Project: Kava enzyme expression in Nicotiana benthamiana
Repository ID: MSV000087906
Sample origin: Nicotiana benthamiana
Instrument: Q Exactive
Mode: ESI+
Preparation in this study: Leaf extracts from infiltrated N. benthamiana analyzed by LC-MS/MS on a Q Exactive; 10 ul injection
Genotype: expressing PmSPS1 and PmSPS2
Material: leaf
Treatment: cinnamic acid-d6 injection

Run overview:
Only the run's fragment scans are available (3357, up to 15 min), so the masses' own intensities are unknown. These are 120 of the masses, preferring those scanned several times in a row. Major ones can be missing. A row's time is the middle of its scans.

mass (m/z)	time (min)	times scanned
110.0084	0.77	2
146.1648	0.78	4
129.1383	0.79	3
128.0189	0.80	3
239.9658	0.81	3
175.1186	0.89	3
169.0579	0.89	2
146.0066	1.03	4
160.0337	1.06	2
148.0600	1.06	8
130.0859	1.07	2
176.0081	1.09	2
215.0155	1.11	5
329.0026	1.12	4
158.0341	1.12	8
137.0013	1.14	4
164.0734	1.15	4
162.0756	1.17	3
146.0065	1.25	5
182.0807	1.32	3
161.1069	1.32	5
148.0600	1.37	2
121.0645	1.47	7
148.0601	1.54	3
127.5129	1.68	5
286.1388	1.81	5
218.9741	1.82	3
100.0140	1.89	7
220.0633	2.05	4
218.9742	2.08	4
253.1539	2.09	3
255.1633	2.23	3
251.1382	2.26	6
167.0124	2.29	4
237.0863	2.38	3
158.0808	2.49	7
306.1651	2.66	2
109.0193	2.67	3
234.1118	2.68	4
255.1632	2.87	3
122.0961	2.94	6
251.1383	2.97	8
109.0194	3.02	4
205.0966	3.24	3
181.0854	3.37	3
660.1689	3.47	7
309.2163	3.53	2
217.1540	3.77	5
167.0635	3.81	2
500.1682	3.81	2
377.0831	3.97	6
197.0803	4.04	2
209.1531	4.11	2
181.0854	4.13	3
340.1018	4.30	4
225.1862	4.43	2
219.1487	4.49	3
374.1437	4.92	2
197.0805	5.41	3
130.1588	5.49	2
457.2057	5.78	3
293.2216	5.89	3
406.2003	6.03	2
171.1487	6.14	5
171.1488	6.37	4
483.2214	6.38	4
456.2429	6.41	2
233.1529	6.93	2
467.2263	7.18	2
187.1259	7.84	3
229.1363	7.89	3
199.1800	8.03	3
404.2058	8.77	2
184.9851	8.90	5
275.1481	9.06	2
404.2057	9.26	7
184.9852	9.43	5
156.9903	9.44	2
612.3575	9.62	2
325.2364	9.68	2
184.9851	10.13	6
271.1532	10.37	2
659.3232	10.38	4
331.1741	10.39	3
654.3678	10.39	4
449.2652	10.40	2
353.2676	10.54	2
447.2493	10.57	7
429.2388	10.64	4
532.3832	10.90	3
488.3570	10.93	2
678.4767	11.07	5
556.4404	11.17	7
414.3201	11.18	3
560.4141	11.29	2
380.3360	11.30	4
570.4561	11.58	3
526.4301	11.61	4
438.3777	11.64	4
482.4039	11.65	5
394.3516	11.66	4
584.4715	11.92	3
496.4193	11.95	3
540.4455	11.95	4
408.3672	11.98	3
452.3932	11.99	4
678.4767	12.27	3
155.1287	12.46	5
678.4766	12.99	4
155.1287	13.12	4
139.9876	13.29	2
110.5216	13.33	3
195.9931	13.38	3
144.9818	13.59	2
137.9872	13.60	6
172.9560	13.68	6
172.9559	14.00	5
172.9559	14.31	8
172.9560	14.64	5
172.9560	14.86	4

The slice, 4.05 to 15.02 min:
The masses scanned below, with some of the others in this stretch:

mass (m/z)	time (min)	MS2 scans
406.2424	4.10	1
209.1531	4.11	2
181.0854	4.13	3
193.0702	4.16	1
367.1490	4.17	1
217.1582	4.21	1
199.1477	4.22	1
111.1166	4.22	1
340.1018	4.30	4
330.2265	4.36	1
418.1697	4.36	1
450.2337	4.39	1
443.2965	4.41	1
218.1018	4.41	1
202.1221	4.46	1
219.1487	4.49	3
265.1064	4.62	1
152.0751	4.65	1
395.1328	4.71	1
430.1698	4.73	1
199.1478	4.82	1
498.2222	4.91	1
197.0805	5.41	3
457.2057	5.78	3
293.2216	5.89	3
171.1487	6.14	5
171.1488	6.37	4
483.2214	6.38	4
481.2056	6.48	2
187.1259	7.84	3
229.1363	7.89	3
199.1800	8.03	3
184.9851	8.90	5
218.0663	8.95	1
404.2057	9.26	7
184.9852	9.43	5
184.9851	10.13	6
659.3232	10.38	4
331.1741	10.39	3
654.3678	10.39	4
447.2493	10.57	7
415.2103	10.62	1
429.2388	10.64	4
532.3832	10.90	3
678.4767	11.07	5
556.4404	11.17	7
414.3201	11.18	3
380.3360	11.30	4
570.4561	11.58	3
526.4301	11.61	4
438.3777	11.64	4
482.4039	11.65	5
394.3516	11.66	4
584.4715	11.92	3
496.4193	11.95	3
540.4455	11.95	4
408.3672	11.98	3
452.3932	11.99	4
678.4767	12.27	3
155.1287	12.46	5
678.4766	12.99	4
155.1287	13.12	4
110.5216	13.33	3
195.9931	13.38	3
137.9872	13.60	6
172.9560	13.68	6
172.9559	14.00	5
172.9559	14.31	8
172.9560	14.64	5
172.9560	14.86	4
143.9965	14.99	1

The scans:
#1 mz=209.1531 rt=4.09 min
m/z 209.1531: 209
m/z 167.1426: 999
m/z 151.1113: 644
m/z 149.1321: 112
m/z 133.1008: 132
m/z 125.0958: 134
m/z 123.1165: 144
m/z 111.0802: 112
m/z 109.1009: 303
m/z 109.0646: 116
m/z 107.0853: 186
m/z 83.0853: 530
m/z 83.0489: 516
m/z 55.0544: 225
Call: Assigned product ions: 167.1426 C11H19O+, 151.1113 C10H15O+, 83.0853 C6H11+, 83.0489 C5H7O+. Composition C13H21O2+; not identified further. Confidence 1.00.

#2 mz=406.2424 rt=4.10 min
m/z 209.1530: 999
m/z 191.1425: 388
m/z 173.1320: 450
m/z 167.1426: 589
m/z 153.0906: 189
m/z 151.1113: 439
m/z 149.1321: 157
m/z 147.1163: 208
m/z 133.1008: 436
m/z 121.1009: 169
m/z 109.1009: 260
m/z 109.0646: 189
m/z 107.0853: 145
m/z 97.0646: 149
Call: Fragment formulas: 209.1530 C13H21O2+, 173.1320 C13H17+, 167.1426 C11H19O+. Likely formula C19H32O8 ([M+NH4]+, ion C19H36NO8+). Confidence 0.99. Class: Prenol lipids.

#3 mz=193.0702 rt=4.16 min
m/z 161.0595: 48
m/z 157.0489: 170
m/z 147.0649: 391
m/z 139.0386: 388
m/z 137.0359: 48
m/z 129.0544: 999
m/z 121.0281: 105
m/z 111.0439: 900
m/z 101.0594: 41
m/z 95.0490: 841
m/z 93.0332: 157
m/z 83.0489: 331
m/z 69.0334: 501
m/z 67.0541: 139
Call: Losses: CH2O2 (formic acid (or H2O + CO)) to 147.0649. [M+H]+ of Quinic acid (C7H12O6); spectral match. O=C(O)C1(O)CC(O)C(O)C(O)C1

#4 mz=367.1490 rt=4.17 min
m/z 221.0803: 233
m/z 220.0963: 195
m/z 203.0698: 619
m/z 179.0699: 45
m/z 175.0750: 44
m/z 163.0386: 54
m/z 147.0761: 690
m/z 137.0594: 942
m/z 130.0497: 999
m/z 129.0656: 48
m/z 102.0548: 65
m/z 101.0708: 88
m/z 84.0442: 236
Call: Assigned ions: 137.0594 C8H9O2+, 130.0497 C5H8NO3+. Likely formula C17H22N2O7 ([M+H]+, ion C17H23N2O7+). Confidence 0.97.

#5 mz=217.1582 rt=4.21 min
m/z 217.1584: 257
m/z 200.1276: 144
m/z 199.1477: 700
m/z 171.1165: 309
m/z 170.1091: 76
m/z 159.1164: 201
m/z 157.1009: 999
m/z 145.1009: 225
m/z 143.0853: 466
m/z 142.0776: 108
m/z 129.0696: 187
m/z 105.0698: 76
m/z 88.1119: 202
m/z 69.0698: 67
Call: Fragment formulas: 199.1477 C15H19+, 171.1165 C13H15+, 157.1009 C12H13+, 143.0853 C11H11+. Composition C15H21O+; not identified further. Confidence 1.00.

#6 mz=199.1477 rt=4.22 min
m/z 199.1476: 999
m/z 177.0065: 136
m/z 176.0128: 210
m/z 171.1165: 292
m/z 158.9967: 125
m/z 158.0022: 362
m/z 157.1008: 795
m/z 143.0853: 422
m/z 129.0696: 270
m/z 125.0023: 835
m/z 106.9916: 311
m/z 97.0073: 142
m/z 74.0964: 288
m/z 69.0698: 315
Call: Peaks explained: 157.1008 C12H13+, 143.0853 C11H11+, 69.0698 C5H9+. Composition C15H19+; not identified further.

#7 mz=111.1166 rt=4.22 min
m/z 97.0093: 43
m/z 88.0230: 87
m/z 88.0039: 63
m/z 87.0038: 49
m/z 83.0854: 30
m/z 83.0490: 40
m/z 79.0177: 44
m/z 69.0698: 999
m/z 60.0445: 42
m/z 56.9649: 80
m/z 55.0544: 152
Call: Assigned ions: 69.0698 C5H9+, 55.0544 C4H7+. Composition C8H15+; not identified further. Confidence 1.00.

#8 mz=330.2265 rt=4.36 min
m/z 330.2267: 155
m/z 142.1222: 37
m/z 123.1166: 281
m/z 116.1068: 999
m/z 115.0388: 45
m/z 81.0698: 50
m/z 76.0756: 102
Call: Fragments: 123.1166 C9H15+, 116.1068 C6H14NO+. Likely formula C17H31NO5 ([M+H]+, ion C17H32NO5+). Confidence 0.97.
Structure candidates for C17H31NO5 [M+H]+, most likely first:
COCCN1C(C)(C)CC(OC(=O)CCCC(=O)O)CC1(C)C (in silico): 9%
COCCN1C(C)(C)CC(OC(=O)CCC(=O)OC)CC1(C)C (in silico): 6%
none of these: 85%

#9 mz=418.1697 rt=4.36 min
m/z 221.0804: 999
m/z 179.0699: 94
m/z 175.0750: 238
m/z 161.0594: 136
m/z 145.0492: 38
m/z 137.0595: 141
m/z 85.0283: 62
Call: Assigned product ions: 221.0804 C12H13O4+, 175.0750 C11H11O2+, 161.0594 C10H9O2+, 137.0595 C8H9O2+. Likely formula C18H24O10 ([M+NH4]+, ion C18H28NO10+). Confidence 0.99.

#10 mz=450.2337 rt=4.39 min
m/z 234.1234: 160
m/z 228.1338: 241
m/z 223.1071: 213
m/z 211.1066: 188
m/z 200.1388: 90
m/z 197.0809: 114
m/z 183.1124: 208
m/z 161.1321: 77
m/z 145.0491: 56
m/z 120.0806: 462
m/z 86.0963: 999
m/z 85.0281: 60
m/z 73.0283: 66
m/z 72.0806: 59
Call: Peaks explained: 228.1338 C10H18N3O3+, 223.1071 C11H15N2O3+, 120.0806 C8H10N+, 86.0963 C5H12N+. Composition C21H32N5O6+; not identified further. Confidence 0.99. Class: Polypeptides.

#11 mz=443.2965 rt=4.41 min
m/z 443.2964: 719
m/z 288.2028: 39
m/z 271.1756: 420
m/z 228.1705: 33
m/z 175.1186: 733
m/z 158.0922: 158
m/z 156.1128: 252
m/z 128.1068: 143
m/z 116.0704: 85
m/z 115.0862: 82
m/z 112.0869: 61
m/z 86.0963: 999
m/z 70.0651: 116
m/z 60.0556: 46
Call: Assigned ions: 175.1186 C6H15N4O2+, 86.0963 C5H12N+. Likely formula C20H38N6O5 ([M+H]+, ion C20H39N6O5+). Confidence 0.99.

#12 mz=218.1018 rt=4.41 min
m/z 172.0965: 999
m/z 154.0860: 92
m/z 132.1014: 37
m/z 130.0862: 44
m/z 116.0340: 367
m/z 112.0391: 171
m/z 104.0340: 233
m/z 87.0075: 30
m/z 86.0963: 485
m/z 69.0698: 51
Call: Fragments: 172.0965 C8H14NO3+, 116.0340 C4H6NO3+, 104.0340 C3H6NO3+, 86.0963 C5H12N+. Likely formula C9H15NO5 ([M+H]+, ion C9H16NO5+). Confidence 1.00.
Structure candidates for C9H15NO5 [M+H]+, most likely first:
2-[(2-carboxyacetyl)amino]-4-methylpentanoic acid, CC(C)CC(NC(=O)CC(=O)O)C(=O)O (in silico): 20%
none of these: 80%

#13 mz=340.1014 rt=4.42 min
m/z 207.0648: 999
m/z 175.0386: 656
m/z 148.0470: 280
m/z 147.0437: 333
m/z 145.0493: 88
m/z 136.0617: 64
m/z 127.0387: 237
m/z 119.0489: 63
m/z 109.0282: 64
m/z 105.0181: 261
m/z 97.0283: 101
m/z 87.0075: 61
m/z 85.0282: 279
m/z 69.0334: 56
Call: Assigned ions: 207.0648 C11H11O4+, 175.0386 C10H7O3+, 147.0437 C9H7O2+, 127.0387 C6H7O3+, 105.0181 C3H5O4+, 85.0282 C4H5O2+. Composition C15H18NO8+; not identified further. Confidence 1.00.

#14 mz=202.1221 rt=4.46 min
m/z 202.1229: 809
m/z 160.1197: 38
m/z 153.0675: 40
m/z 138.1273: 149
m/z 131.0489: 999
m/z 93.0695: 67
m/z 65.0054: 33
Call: Fragment formulas: 131.0489 C9H7O+, 93.0695 C7H9+. Composition C13H16NO+; not identified further. Confidence 0.98.

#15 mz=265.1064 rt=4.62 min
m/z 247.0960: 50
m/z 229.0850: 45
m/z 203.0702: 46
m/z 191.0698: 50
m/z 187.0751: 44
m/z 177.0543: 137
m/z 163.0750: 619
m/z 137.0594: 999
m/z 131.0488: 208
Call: Peaks explained: 163.0750 C10H11O2+, 137.0594 C8H9O2+. Composition C14H17O5+; not identified further. Confidence 1.00.

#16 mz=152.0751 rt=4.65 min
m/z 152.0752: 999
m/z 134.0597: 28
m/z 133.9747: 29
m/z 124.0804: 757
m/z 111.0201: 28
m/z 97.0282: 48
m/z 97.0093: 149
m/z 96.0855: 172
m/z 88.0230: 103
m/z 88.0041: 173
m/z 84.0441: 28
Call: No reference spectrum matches. No confident formula. Precursor loses CO to 124.0804.

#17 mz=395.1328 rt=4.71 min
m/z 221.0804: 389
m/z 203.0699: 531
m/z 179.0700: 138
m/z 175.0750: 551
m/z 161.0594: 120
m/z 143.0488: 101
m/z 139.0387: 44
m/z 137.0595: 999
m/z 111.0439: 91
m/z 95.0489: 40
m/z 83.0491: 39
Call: Peaks explained: 175.0750 C11H11O2+, 137.0595 C8H9O2+. Composition C19H23O9+; not identified further. Confidence 0.99.

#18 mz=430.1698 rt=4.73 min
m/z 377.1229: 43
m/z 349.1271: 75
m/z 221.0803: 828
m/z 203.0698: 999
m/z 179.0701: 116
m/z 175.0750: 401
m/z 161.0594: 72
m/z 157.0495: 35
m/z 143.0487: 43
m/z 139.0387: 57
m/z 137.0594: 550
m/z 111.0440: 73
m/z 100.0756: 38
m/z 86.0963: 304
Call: Fragments: 221.0803 C12H13O4+, 203.0698 C12H11O3+, 175.0750 C11H11O2+, 137.0594 C8H9O2+. Composition C19H28NO10+; not identified further. Confidence 0.98.

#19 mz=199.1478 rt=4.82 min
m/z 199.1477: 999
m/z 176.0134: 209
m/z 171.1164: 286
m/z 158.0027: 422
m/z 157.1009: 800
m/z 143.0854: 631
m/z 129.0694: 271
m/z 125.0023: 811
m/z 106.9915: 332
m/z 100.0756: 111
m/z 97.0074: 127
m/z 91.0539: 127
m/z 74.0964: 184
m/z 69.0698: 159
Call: Assigned ions: 157.1009 C12H13+, 143.0854 C11H11+. Composition C15H19+; not identified further. Confidence 0.95.

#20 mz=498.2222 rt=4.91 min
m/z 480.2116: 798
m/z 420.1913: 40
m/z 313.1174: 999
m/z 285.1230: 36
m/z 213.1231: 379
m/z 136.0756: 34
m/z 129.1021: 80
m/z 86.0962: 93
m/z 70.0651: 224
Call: Peaks explained: 480.2116 C26H30N3O6+, 313.1174 C17H17N2O4+. Tentative composition C26H32N3O7+. Confidence 0.51.

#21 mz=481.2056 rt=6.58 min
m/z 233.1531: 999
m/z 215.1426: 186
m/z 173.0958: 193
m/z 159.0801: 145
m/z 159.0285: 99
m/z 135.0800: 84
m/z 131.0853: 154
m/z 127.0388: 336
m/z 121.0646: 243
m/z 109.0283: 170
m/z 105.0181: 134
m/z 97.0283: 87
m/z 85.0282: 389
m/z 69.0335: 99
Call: Composition C24H33O10+; not identified further. A better scan would help confirm this. Confidence 0.97.

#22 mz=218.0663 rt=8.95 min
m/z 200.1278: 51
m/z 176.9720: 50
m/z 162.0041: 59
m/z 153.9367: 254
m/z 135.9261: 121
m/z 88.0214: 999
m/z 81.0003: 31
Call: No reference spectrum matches. Tentative formulas, best first: C9H16NOS2+, score 0.31.

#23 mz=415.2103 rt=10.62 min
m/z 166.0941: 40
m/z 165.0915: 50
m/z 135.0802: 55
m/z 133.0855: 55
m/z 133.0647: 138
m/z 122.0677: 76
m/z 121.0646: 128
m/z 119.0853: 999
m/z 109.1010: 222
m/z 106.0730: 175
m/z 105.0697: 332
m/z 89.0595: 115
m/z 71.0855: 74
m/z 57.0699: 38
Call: Tentative composition C24H31O6+. Confidence 0.57.

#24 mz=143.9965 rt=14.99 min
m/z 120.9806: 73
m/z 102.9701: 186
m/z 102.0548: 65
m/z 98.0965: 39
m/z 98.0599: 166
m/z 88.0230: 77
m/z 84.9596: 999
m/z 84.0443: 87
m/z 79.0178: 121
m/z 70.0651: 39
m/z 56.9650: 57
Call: Probably not a sample metabolite as such: calcium adduct ion, CaC3H6NO3+. Confidence 0.58.

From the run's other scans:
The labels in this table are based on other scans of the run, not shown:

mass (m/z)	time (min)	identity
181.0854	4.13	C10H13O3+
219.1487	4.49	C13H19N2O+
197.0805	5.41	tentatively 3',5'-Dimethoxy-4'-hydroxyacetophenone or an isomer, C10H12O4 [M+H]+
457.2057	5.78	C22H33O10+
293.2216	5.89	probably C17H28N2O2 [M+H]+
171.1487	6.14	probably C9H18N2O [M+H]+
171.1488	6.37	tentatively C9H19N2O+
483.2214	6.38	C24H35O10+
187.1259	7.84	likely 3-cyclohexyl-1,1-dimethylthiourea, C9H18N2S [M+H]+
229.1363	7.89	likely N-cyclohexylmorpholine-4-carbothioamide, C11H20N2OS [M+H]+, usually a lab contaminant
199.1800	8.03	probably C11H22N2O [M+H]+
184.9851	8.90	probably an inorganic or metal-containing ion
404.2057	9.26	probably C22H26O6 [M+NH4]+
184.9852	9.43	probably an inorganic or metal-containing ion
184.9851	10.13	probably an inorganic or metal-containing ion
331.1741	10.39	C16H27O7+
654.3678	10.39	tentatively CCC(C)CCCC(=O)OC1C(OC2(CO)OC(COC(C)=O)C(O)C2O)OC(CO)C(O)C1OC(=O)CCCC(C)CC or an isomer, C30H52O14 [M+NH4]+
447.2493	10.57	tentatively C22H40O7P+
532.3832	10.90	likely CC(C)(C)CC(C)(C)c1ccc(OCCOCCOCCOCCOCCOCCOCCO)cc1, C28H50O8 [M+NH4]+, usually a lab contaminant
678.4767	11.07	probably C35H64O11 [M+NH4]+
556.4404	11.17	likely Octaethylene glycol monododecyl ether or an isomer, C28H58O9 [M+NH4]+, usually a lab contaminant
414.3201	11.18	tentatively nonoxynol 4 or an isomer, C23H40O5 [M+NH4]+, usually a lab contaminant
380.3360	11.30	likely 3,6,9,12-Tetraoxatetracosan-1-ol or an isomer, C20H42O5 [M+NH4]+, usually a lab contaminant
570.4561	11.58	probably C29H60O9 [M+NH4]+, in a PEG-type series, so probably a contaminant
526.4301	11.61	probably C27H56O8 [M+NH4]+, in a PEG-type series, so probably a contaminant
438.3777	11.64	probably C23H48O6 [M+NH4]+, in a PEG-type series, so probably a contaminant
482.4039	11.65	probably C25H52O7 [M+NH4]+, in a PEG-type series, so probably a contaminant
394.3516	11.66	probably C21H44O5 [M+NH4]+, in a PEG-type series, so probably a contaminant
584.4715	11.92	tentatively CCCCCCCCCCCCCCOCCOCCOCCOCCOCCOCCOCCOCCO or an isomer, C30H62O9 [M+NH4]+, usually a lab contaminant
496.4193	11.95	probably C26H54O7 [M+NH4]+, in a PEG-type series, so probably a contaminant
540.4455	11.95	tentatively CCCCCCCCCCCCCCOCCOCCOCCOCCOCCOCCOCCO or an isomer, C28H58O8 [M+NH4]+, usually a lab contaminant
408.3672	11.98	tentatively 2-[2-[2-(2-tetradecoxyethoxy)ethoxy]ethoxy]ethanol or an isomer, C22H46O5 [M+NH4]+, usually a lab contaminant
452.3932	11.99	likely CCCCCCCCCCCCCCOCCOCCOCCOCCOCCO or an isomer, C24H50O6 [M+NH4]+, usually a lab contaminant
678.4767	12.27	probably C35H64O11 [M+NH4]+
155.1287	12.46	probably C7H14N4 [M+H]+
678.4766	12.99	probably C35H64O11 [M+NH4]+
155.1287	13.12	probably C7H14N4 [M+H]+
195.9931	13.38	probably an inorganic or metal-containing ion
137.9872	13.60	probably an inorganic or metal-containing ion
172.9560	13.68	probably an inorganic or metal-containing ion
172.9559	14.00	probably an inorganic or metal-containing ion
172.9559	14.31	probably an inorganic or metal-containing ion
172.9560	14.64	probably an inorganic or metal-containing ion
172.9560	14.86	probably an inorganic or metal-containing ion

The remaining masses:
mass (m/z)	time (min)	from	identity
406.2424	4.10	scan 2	probably C19H32O8 [M+NH4]+
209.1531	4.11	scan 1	C13H21O2+
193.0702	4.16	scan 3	putatively Quinic acid, C7H12O6 [M+H]+
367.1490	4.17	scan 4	probably C17H22N2O7 [M+H]+
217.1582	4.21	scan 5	C15H21O+
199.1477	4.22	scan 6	probably C15H19+
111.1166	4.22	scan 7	C8H15+
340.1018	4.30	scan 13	C15H18NO8+
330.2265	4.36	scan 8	probably C17H31NO5 [M+H]+
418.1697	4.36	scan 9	probably C18H24O10 [M+NH4]+
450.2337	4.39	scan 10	C21H32N5O6+
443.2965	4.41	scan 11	probably C20H38N6O5 [M+H]+
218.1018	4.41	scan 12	probably C9H15NO5 [M+H]+
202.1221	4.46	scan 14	C13H16NO+
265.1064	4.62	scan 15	C14H17O5+
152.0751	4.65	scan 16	no label
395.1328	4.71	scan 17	C19H23O9+
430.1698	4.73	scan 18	C19H28NO10+
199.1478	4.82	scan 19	C15H19+
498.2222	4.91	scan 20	tentatively C26H32N3O7+
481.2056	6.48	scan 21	probably C24H33O10+
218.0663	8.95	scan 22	no label
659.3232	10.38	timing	probably [M+Na]+ of the molecule that gives 654.3678 (C30H52O14)
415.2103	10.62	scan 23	tentatively C24H31O6+
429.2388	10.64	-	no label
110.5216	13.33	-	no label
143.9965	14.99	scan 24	probably a calcium adduct ion

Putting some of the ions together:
- At 10.39 min, 2 masses probably come from one molecule, tentatively CCC(C)CCCC(=O)OC1C(OC2(CO)OC(COC(C)=O)C(O)C2O)OC(CO)C(O)C1OC(=O)CCCC(C)CC or an isomer (C30H52O14): 654.3678 [M+NH4]+ and 659.3232 [M+Na]+.